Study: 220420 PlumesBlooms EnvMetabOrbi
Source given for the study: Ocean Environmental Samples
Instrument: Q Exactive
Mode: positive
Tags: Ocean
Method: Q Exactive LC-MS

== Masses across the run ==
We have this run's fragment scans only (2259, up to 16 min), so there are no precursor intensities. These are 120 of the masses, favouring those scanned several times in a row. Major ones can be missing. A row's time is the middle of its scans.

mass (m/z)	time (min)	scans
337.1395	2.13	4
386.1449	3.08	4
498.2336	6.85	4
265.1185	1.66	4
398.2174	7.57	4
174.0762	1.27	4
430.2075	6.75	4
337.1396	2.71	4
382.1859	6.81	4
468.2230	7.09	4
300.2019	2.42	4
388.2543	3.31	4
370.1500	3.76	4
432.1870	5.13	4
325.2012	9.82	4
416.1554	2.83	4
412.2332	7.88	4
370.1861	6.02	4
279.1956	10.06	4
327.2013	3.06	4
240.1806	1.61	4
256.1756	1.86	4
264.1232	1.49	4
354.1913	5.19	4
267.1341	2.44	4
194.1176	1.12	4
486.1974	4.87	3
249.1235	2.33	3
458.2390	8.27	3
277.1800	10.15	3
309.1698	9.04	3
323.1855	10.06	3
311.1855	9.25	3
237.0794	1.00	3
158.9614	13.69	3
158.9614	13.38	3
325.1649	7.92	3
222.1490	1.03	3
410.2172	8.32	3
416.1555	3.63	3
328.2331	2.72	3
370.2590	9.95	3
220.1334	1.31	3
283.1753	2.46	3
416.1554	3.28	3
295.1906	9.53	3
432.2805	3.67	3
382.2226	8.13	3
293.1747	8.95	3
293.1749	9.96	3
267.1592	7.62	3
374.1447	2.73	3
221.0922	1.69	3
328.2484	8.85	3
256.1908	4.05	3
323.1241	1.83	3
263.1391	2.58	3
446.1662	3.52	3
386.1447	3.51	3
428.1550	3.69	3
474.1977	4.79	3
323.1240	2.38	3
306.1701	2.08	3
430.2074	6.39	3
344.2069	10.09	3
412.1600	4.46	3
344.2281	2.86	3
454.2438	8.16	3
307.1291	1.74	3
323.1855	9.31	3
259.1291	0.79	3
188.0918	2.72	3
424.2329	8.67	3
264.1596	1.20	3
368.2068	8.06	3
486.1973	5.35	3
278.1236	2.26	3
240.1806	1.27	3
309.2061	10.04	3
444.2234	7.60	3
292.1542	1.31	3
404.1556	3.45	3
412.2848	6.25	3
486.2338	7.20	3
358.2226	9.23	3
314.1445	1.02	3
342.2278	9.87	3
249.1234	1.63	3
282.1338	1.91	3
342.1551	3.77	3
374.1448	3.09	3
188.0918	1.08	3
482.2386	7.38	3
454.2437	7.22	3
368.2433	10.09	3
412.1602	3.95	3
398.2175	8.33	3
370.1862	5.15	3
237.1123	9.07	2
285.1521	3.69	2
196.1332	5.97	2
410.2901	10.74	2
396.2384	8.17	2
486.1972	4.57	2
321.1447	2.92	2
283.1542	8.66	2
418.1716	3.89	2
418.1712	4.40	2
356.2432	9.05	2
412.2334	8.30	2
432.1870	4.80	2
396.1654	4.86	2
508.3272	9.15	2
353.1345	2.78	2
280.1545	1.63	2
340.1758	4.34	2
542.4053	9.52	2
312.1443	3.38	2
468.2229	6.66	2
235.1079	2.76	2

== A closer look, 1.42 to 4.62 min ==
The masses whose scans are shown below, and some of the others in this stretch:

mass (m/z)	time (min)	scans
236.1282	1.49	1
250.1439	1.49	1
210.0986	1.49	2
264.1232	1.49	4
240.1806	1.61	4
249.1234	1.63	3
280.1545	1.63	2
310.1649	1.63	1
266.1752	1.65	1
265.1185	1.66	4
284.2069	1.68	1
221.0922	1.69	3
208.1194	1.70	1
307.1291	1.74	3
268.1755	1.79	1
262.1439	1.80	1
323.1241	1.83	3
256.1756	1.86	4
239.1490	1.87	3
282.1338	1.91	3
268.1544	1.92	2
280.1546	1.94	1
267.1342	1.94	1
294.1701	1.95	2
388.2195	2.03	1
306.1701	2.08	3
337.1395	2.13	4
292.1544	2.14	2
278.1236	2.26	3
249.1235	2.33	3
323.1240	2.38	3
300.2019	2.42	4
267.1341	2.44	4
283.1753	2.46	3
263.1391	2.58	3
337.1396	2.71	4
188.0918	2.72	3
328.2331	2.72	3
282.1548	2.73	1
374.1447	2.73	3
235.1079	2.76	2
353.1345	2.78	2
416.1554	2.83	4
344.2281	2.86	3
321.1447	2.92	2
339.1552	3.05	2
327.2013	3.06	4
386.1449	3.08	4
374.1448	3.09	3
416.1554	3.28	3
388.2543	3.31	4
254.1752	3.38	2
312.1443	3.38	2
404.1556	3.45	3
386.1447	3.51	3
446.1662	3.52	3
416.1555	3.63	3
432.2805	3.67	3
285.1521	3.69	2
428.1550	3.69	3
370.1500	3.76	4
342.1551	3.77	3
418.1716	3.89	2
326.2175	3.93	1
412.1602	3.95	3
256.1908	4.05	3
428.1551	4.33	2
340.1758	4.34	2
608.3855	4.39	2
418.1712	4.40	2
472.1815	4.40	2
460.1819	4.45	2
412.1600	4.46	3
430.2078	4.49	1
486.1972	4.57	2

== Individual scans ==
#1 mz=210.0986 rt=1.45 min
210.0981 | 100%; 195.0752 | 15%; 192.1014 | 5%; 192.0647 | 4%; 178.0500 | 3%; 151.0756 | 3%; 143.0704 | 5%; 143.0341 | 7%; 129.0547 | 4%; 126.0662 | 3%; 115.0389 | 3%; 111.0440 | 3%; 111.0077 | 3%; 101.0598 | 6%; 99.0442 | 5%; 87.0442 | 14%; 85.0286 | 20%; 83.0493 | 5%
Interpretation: C8H12N5O2+; most likely C8H11N5O2 as [M+H]+. No structure assigned. (p = 0.87).
Fragment ions: 83.0493 = C5H7O+ | 85.0286 = C4H5O2+ | 87.0442 = C4H7O2+ | 99.0442 = C5H7O2+ | 101.0598 = C5H9O2+ | 126.0662 = C5H8N3O+ | 192.0647 = C8H8N4O2+• | 195.0752 = C7H9N5O2+• | 210.0981 = C8H12N5O2+ precursor

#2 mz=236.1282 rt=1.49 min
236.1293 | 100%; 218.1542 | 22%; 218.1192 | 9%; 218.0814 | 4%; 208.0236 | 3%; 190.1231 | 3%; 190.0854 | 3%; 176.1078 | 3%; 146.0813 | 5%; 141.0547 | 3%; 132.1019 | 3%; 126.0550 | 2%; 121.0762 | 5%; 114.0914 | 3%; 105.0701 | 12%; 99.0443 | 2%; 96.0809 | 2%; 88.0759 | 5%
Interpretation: C13H18NO3+; most likely C13H17NO3 as [M+H]+. No structure assigned.

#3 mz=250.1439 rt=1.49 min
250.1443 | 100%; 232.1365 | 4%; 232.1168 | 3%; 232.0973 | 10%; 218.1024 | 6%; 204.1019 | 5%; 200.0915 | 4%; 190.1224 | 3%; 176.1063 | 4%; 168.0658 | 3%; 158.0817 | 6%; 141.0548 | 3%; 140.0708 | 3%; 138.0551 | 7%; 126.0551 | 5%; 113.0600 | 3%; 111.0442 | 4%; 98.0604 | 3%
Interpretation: Composition C14H20NO3+; not identified further. (p = 1.00).
Fragment ions: 98.0604 = C5H8NO+ | 111.0442 = C6H7O2+ | 113.0600 = C6H9O2+ | 126.0551 = C6H8NO2+ | 138.0551 = C7H8NO2+ | 140.0708 = C7H10NO2+ | 141.0548 = C7H9O3+ | 158.0817 = C7H12NO3+ | 168.0658 = C8H10NO3+ | 176.1063 = C11H14NO+ | 190.1224 = C12H16NO+ | 204.1019 = C12H14NO2+ | 250.1443 = C14H20NO3+ precursor

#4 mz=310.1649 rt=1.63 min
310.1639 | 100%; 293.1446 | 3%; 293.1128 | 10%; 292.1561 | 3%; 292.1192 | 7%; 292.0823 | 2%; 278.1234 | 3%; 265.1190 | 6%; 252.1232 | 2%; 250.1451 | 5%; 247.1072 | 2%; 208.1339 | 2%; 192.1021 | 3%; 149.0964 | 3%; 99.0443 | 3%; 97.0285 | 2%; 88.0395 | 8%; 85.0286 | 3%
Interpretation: Best ion formula, uncertain: C16H24NO5+. (p = 0.75).
Fragment ions: 85.0286 = C4H5O2+ | 88.0395 = C3H6NO2+ | 97.0285 = C5H5O2+ | 99.0443 = C5H7O2+ | 149.0964 = C10H13O+ | 192.1021 = C11H14NO2+ | 208.1339 = C12H18NO2+ | 252.1232 = C13H18NO4+ | 310.1639 = C16H24NO5+ precursor

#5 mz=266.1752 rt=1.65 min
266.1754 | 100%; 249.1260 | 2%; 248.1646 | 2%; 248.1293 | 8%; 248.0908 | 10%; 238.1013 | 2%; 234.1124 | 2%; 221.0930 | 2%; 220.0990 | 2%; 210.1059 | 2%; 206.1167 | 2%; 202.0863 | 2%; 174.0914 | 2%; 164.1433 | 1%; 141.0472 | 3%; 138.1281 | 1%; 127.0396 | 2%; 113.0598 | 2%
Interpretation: Best ion formula, uncertain: C15H24NO3+. This scan alone may not settle the call.

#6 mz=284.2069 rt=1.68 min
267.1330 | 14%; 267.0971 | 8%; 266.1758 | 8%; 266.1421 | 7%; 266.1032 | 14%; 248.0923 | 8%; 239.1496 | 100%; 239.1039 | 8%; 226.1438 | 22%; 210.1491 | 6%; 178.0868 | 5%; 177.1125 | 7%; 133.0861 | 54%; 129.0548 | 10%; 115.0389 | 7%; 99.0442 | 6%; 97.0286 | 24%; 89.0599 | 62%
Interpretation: C12H30NO6+; most likely C12H26O6 as [M+NH4]+. No structure assigned. (p = 0.86). Likely class: Organooxygen compounds. This scan alone may not settle the call.
Fragment ions: 89.0599 = C4H9O2+ | 97.0286 = C5H5O2+ | 99.0442 = C5H7O2+ | 115.0389 = C5H7O3+ | 129.0548 = C6H9O3+ | 133.0861 = C6H13O3+ | 239.1496 = C10H23O6+
Possible structures for C12H26O6 [M+NH4]+ (probability): 3,6,9,12,15-Pentaoxaheptadecan-1-ol, CCOCCOCCOCCOCCOCCO (0.49) | other (0.51)

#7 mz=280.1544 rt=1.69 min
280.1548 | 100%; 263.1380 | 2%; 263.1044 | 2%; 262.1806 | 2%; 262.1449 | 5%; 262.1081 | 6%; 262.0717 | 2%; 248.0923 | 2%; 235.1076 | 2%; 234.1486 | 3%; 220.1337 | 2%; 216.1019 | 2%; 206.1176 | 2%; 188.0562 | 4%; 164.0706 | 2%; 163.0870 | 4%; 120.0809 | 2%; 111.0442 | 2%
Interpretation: Composition C15H22NO4+; not identified further. (p = 0.91).
Fragment ions: 111.0442 = C6H7O2+ | 120.0809 = C8H10N+ | 164.0706 = C9H10NO2+ | 206.1176 = C12H16NO2+ | 216.1019 = C13H14NO2+ | 220.1337 = C13H18NO2+ | 234.1486 = C14H20NO2+ | 262.1449 = C15H20NO3+ | 280.1548 = C15H22NO4+ precursor

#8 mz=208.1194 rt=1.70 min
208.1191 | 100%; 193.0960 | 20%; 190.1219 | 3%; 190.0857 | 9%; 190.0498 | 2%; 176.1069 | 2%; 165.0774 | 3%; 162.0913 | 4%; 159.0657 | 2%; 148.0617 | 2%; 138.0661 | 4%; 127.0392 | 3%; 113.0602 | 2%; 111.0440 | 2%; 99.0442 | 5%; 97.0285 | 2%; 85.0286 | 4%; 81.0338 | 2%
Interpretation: Best ion formula, uncertain: C9H14N5O+. (p = 0.67).
Fragment ions: 81.0338 = C5H5O+ | 138.0661 = C6H8N3O+ | 148.0617 = C6H6N5+ | 165.0774 = C7H9N4O+ | 190.0857 = C9H10N4O+• | 193.0960 = C8H11N5O+• | 208.1191 = C9H14N5O+ precursor
Possible structures for C9H13N5O [M+H]+ (probability): 2-(dimethylamino)-3,7-dimethylpurin-6-one, CN(C)c1nc(=O)c2c(ncn2C)n1C (0.07) | 2-(dimethylamino)-1,9-dimethylpurin-6-one, CN(C)c1nc2c(ncn2C)c(=O)n1C (0.05) | other (0.88)

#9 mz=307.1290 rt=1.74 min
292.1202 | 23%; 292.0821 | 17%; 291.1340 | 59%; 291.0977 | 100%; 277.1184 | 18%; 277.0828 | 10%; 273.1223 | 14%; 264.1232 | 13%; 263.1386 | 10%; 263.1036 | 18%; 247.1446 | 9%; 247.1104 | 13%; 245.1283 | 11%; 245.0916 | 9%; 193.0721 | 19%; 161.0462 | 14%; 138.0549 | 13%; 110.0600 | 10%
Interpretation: Best ion formula, uncertain: C15H19N2O5+. (p = 0.56).
Fragment ions: 110.0600 = C6H8NO+ | 138.0549 = C7H8NO2+ | 245.0916 = C13H13N2O3+ | 245.1283 = C14H17N2O2+ | 263.1036 = C13H15N2O4+ | 263.1386 = C14H19N2O3+ | 264.1232 = C14H18NO4+ | 277.0828 = C13H13N2O5+ | 277.1184 = C14H17N2O4+ | 291.0977 = C14H15N2O5+

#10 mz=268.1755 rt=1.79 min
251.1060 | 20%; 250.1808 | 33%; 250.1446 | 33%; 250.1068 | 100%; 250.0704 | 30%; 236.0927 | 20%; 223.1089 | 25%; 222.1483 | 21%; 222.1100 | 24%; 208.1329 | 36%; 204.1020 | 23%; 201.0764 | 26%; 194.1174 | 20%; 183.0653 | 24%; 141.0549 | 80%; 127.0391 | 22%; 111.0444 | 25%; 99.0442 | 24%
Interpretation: Best ion formula, uncertain: C11H26NO6+. This spectrum alone may not be enough to confirm it.

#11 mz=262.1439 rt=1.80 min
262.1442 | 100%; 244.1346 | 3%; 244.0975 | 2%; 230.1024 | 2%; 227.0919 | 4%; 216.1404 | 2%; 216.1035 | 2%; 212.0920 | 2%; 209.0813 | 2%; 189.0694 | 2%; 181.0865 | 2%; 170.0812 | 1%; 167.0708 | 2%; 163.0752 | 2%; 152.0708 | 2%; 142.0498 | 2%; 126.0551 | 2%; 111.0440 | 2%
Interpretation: Best ion formula, uncertain: C15H20NO3+. (p = 0.85).
Fragment ions: 111.0440 = C6H7O2+ | 126.0551 = C6H8NO2+ | 142.0498 = C6H8NO3+ | 152.0708 = C8H10NO2+ | 163.0752 = C10H11O2+ | 167.0708 = C9H11O3+ | 170.0812 = C8H12NO3+ | 181.0865 = C10H13O3+ | 262.1442 = C15H20NO3+ precursor

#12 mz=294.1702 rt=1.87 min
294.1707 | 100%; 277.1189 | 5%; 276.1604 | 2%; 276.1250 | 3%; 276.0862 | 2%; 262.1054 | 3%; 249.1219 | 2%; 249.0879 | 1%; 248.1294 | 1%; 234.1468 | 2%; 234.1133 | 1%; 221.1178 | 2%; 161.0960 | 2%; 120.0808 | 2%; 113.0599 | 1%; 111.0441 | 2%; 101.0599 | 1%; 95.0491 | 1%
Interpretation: Best ion formula, uncertain: C16H24NO4+. (p = 0.57).
Fragment ions: 95.0491 = C6H7O+ | 101.0599 = C5H9O2+ | 111.0441 = C6H7O2+ | 113.0599 = C6H9O2+ | 120.0808 = C8H10N+ | 161.0960 = C11H13O+ | 221.1178 = C13H17O3+ | 234.1133 = C13H16NO3+ | 276.1604 = C16H22NO3+ | 294.1707 = C16H24NO4+ precursor

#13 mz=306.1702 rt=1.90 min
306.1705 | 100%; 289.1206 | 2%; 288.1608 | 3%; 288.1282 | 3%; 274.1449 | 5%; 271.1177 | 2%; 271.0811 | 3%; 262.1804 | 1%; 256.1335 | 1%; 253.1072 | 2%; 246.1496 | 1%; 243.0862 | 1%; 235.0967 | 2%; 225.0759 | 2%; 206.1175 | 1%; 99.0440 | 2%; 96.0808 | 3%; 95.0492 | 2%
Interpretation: C17H24NO4+; most likely C17H23NO4 as [M+H]+. No structure assigned. (p = 0.87).
Fragment ions: 95.0492 = C6H7O+ | 96.0808 = C6H10N+ | 99.0440 = C5H7O2+ | 206.1175 = C12H16NO2+ | 235.0967 = C13H15O4+ | 246.1496 = C15H20NO2+ | 256.1335 = C16H18NO2+ | 262.1804 = C16H24NO2+ | 274.1449 = C16H20NO3+ | 306.1705 = C17H24NO4+ precursor
Possible structures for C17H23NO4 [M+H]+ (probability): COC1CC=C2CCN3CCCC4(O)COC(=O)C=C4C23C1 (0.18) | other (0.82)

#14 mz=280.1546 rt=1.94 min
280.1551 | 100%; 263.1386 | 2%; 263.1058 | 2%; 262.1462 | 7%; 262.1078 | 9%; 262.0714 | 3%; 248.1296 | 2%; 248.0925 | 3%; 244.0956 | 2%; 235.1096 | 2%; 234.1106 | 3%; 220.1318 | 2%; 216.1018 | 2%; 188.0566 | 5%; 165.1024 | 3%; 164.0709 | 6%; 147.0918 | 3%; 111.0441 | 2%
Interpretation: Best ion formula, uncertain: C15H22NO4+.

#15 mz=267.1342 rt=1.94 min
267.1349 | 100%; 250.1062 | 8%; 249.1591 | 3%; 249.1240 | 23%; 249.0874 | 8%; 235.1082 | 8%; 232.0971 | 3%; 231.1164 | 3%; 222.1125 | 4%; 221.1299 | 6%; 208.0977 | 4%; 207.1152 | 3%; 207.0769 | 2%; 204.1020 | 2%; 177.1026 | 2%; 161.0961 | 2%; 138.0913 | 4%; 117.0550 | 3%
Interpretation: C13H19N2O4+; most likely C13H18N2O4 as [M+H]+. No structure assigned. (p = 0.73).
Fragment ions: 117.0550 = C5H9O3+ | 138.0913 = C8H12NO+ | 161.0961 = C11H13O+ | 177.1026 = C10H13N2O+ | 204.1020 = C12H14NO2+ | 207.0769 = C10H11N2O3+ | 208.0977 = C11H14NO3+ | 222.1125 = C12H16NO3+ | 232.0971 = C13H14NO3+ | 235.1082 = C12H15N2O3+ | 249.1240 = C13H17N2O3+ | 267.1349 = C13H19N2O4+ precursor

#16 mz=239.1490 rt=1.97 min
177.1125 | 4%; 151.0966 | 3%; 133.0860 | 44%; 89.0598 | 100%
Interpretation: Likely pentaethylene glycol, OCCOCCOCCOCCOCCO (C10H22O6, [M+H]+). (p = 0.85). Likely class: Organooxygen compounds.
Fragment ions: 89.0598 = C4H9O2+ (*CCOCCO) | 133.0860 = C6H13O3+ (*CCOCCOCCO)
Possible structures for C10H22O6 [M+H]+ (probability): pentaethylene glycol, OCCOCCOCCOCCOCCO (0.85) | other (0.15)

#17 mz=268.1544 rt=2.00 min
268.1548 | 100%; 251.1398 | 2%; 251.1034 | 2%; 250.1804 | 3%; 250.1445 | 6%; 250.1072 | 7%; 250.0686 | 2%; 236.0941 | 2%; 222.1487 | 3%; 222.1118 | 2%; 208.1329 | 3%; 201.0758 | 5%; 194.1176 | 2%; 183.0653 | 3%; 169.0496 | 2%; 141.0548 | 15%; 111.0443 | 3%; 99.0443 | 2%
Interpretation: C14H22NO4+; most likely C14H21NO4 as [M+H]+. No structure assigned. (p = 0.78).
Fragment ions: 99.0443 = C5H7O2+ | 111.0443 = C6H7O2+ | 141.0548 = C7H9O3+ | 169.0496 = C8H9O4+ | 183.0653 = C9H11O4+ | 194.1176 = C11H16NO2+ | 208.1329 = C12H18NO2+ | 222.1118 = C12H16NO3+ | 222.1487 = C13H20NO2+ | 250.1445 = C14H20NO3+ | 268.1548 = C14H22NO4+ precursor

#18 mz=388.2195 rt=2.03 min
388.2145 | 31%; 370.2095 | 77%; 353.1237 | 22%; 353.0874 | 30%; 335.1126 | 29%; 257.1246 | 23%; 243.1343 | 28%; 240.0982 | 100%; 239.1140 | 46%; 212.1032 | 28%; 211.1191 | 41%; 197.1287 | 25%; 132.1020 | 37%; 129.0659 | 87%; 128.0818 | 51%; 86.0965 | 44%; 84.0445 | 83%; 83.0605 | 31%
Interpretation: C16H30N5O6+; most likely C16H29N5O6 as [M+H]+. No structure assigned. (p = 0.96).
Fragment ions: 83.0605 = C4H7N2+ | 84.0445 = C4H6NO+ | 86.0965 = C5H12N+ | 128.0818 = C5H10N3O+ | 129.0659 = C5H9N2O2+ | 132.1020 = C6H14NO2+ | 197.1287 = C10H17N2O2+ | 211.1191 = C9H15N4O2+ | 212.1032 = C9H14N3O3+ | 239.1140 = C10H15N4O3+ | 240.0982 = C10H14N3O4+ | 243.1343 = C11H19N2O4+ | 257.1246 = C10H17N4O4+ | 370.2095 = C16H28N5O5+
Possible structures for C16H29N5O6 [M+H]+ (probability): Gln-Gln-Leu, CC(C)CC(NC(=O)C(CCC(N)=O)NC(=O)C(N)CCC(N)=O)C(=O)O (0.28) | Gln-Gln-Ile, CCC(C)C(NC(=O)C(CCC(N)=O)NC(=O)C(N)CCC(N)=O)C(=O)O (0.15) | other (0.57)

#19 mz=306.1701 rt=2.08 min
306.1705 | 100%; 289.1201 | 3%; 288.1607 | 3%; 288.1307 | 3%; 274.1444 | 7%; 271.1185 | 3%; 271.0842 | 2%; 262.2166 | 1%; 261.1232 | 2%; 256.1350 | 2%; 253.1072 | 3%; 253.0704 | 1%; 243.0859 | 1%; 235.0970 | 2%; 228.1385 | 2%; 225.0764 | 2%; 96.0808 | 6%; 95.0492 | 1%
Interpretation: C17H24NO4+; most likely C17H23NO4 as [M+H]+. No structure assigned. (p = 0.88).
Fragment ions: 95.0492 = C6H7O+ | 96.0808 = C6H10N+ | 228.1385 = C15H18NO+ | 235.0970 = C13H15O4+ | 274.1444 = C16H20NO3+ | 288.1607 = C17H22NO3+ | 306.1705 = C17H24NO4+ precursor
Possible structures for C17H23NO4 [M+H]+ (probability): COC1CC=C2CCN3CCCC4(O)COC(=O)C=C4C23C1 (0.18) | other (0.82)

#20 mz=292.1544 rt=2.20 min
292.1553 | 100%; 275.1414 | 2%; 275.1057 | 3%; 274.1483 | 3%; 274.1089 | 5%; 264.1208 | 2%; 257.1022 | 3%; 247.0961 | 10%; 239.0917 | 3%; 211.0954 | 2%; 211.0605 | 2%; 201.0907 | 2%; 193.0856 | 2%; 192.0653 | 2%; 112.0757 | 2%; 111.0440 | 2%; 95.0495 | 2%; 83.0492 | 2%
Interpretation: Best ion formula, uncertain: C16H22NO4+. (p = 0.84).
Fragment ions: 83.0492 = C5H7O+ | 95.0495 = C6H7O+ | 111.0440 = C6H7O2+ | 112.0757 = C6H10NO+ | 192.0653 = C10H10NO3+ | 193.0856 = C11H13O3+ | 201.0907 = C13H13O2+ | 247.0961 = C14H15O4+ | 292.1553 = C16H22NO4+ precursor

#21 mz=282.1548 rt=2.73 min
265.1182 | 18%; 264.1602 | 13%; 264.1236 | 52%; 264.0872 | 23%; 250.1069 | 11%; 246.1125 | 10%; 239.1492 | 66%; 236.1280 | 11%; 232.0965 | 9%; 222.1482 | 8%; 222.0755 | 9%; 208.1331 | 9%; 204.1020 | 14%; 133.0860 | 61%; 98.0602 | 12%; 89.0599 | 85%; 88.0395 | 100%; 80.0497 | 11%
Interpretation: Likely NC(=O)OCCOCCOCCOCCOCCO (C11H23NO7, [M+H]+). (p = 0.70). Likely class: Carboxylic acids and derivatives.
Fragment ions: 80.0497 = C5H6N+ | 88.0395 = C3H6NO2+ | 89.0599 = C4H9O2+ (*CCOCCO) | 98.0602 = C5H8NO+ | 133.0860 = C6H13O3+ (*CCOCCOCCO) | 239.1492 = C10H23O6+
Possible structures for C11H23NO7 [M+H]+ (probability): NC(=O)OCCOCCOCCOCCOCCO (0.70) | other (0.30)

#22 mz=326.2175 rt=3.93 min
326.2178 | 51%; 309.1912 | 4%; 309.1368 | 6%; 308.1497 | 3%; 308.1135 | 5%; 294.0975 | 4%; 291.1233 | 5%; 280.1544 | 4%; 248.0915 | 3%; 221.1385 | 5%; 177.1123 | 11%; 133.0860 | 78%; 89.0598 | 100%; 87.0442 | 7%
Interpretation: C14H32NO7+; most likely C14H28O7 as [M+NH4]+. No structure assigned. (p = 0.89).
Fragment ions: 87.0442 = C4H7O2+ | 89.0598 = C4H9O2+ | 133.0860 = C6H13O3+ | 177.1123 = C8H17O4+ | 221.1385 = C10H21O5+ | 309.1912 = C14H29O7+ | 326.2178 = C14H32NO7+ precursor
Possible structures (probability): 21-Crown-7, C1COCCOCCOCCOCCOCCOCCO1 as [M+NH4]+ (0.45) | C=COCCOCCOCCOCCOCCOCCO as [M+NH4]+ (0.12) | 2-methyl-1,3,6,9,12,15,18-heptaoxacycloicosane, CC1OCCOCCOCCOCCOCCOCCO1 as [M+NH4]+ (0.07) | NCCOCCOCCOCCOCCOCCOCCO as [M+H]+ (0.03) | other (0.33)

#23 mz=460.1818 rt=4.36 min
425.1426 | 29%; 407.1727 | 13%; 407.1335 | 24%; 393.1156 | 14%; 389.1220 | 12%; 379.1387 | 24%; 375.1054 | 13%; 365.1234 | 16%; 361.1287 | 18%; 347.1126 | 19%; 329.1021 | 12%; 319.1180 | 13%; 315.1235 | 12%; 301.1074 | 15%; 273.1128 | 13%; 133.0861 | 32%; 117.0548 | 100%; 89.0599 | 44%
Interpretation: C20H30NO11+; most likely C20H26O11 as [M+NH4]+. No structure assigned. (p = 0.76).
Fragment ions: 89.0599 = C4H9O2+ | 117.0548 = C5H9O3+ | 133.0861 = C6H13O3+ | 301.1074 = C17H17O5+ | 315.1235 = C18H19O5+ | 319.1180 = C17H19O6+ | 329.1021 = C18H17O6+ | 347.1126 = C18H19O7+ | 361.1287 = C19H21O7+ | 365.1234 = C18H21O8+ | 379.1387 = C19H23O8+ | 407.1335 = C20H23O9+

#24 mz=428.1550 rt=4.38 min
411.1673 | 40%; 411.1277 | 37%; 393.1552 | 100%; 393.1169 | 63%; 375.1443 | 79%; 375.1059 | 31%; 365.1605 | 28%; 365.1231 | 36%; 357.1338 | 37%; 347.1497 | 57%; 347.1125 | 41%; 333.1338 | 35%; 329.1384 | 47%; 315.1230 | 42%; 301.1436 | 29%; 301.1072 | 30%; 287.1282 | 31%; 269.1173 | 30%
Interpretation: C19H26NO10+; most likely C19H22O10 as [M+NH4]+. No structure assigned. (p = 0.89).
Fragment ions: 269.1173 = C17H17O3+ | 287.1282 = C17H19O4+ | 301.1072 = C17H17O5+ | 301.1436 = C18H21O4+ | 315.1230 = C18H19O5+ | 333.1338 = C18H21O6+ | 347.1125 = C18H19O7+ | 365.1231 = C18H21O8+

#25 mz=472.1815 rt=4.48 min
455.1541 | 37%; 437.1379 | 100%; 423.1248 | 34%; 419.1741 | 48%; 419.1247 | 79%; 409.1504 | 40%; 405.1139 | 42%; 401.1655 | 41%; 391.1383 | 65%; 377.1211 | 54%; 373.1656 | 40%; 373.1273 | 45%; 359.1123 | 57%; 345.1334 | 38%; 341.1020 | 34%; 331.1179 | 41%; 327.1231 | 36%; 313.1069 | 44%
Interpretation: C21H30NO11+; most likely C21H26O11 as [M+NH4]+. No structure assigned. (p = 0.98).
Fragment ions: 313.1069 = C18H17O5+ | 327.1231 = C19H19O5+ | 331.1179 = C18H19O6+ | 341.1020 = C19H17O6+ | 345.1334 = C19H21O6+ | 359.1123 = C19H19O7+ | 391.1383 = C20H23O8+ | 409.1504 = C20H25O9+ | 455.1541 = C21H27O11+

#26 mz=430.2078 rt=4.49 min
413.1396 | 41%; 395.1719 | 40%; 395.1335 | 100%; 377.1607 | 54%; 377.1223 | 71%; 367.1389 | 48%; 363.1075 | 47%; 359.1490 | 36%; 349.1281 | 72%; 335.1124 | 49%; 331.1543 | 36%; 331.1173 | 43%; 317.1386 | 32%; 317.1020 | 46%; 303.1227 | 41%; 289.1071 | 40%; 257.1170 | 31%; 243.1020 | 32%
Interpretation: C20H32NO9+; most likely C20H28O9 as [M+NH4]+. No structure assigned. (p = 0.76).
Fragment ions: 303.1227 = C17H19O5+ | 317.1020 = C17H17O6+ | 317.1386 = C18H21O5+ | 331.1173 = C18H19O6+ | 331.1543 = C19H23O5+ | 335.1124 = C17H19O7+ | 349.1281 = C18H21O7+ | 359.1490 = C20H23O6+ | 367.1389 = C18H23O8+ | 377.1607 = C20H25O7+

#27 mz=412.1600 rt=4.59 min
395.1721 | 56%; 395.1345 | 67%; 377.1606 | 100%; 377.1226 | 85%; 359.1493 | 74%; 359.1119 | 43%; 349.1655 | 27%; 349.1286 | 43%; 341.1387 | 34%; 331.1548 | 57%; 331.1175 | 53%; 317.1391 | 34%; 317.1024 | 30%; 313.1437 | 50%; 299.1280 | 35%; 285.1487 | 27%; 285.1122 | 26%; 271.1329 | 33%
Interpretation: C19H26NO9+; most likely C19H22O9 as [M+NH4]+. No structure assigned. (p = 0.88).
Fragment ions: 271.1329 = C17H19O3+ | 285.1122 = C17H17O4+ | 285.1487 = C18H21O3+ | 299.1280 = C18H19O4+ | 317.1024 = C17H17O6+ | 317.1391 = C18H21O5+ | 331.1175 = C18H19O6+ | 349.1286 = C18H21O7+ | 359.1119 = C19H19O7+ | 377.1226 = C19H21O8+ | 395.1345 = C19H23O9+

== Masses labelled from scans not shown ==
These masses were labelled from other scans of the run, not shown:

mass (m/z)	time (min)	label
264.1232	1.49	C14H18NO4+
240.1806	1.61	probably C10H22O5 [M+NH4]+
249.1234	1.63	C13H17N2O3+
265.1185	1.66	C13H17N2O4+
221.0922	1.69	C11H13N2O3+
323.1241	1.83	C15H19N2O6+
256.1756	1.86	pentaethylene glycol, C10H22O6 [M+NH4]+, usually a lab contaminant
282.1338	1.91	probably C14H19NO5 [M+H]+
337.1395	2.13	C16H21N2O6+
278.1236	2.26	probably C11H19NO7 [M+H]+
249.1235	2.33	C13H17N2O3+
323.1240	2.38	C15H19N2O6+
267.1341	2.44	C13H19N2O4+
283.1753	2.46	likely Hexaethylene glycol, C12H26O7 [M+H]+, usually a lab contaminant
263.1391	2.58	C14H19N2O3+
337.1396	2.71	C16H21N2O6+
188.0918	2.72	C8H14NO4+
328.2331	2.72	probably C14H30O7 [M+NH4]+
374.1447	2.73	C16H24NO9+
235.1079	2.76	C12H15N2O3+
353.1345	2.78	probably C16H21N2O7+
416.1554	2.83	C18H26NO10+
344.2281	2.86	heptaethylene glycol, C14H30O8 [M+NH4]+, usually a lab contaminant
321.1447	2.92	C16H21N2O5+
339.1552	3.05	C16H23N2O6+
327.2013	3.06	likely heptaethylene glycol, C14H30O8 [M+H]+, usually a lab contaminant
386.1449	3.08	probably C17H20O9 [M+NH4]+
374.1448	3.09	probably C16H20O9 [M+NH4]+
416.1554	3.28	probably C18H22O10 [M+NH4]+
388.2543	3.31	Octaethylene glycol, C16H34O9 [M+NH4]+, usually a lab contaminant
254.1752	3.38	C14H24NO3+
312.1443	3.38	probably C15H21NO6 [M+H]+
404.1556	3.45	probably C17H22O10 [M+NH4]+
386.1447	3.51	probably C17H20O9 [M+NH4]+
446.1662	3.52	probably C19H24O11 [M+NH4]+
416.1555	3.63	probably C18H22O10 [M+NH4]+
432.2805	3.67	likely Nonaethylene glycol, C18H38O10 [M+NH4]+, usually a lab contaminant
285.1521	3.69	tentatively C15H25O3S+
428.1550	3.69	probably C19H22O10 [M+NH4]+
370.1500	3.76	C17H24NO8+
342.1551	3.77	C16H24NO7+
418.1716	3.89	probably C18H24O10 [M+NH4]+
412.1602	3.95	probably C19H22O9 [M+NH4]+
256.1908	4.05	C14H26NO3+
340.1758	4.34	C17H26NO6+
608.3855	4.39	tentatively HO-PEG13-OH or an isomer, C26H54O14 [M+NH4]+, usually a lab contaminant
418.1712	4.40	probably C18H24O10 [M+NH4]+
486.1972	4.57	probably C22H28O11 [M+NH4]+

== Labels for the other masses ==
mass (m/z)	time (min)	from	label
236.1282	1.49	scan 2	probably C13H17NO3 [M+H]+
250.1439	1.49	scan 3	C14H20NO3+
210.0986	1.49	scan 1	probably C8H11N5O2 [M+H]+
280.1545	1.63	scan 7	C15H22NO4+
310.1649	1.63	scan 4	tentatively C16H24NO5+
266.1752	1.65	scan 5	tentatively C15H24NO3+
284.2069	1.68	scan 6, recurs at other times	probably C12H26O6 [M+NH4]+ (perhaps background, or a peak's tail)
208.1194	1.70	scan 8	tentatively C9H14N5O+
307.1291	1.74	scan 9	tentatively C15H19N2O5+
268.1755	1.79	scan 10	tentatively C11H26NO6+
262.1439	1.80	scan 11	tentatively C15H20NO3+
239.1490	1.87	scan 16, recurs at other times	likely pentaethylene glycol, C10H22O6 [M+H]+, usually a lab contaminant (perhaps background, or a peak's tail)
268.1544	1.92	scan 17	probably C14H21NO4 [M+H]+
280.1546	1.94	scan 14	tentatively C15H22NO4+
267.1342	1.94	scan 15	probably C13H18N2O4 [M+H]+
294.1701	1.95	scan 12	tentatively C16H24NO4+
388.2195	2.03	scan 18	probably C16H29N5O6 [M+H]+
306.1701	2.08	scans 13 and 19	probably C17H23NO4 [M+H]+
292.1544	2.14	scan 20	tentatively C16H22NO4+
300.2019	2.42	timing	probably [M+NH4]+ of the molecule that gives 283.1753 (likely Hexaethylene glycol), usually a lab contaminant
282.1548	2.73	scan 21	likely NC(=O)OCCOCCOCCOCCOCCO, C11H23NO7 [M+H]+, usually a lab contaminant
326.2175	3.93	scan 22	probably C14H28O7 [M+NH4]+
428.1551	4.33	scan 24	probably C19H22O10 [M+NH4]+
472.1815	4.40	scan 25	probably C21H26O11 [M+NH4]+
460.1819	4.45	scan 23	probably C20H26O11 [M+NH4]+
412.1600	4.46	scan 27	probably C19H22O9 [M+NH4]+
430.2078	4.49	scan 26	probably C20H28O9 [M+NH4]+

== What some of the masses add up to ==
- At 2.46 min, 2 masses probably come from one molecule, likely Hexaethylene glycol (C12H26O7), usually a lab contaminant: 283.1753 [M+H]+ and 300.2019 [M+NH4]+.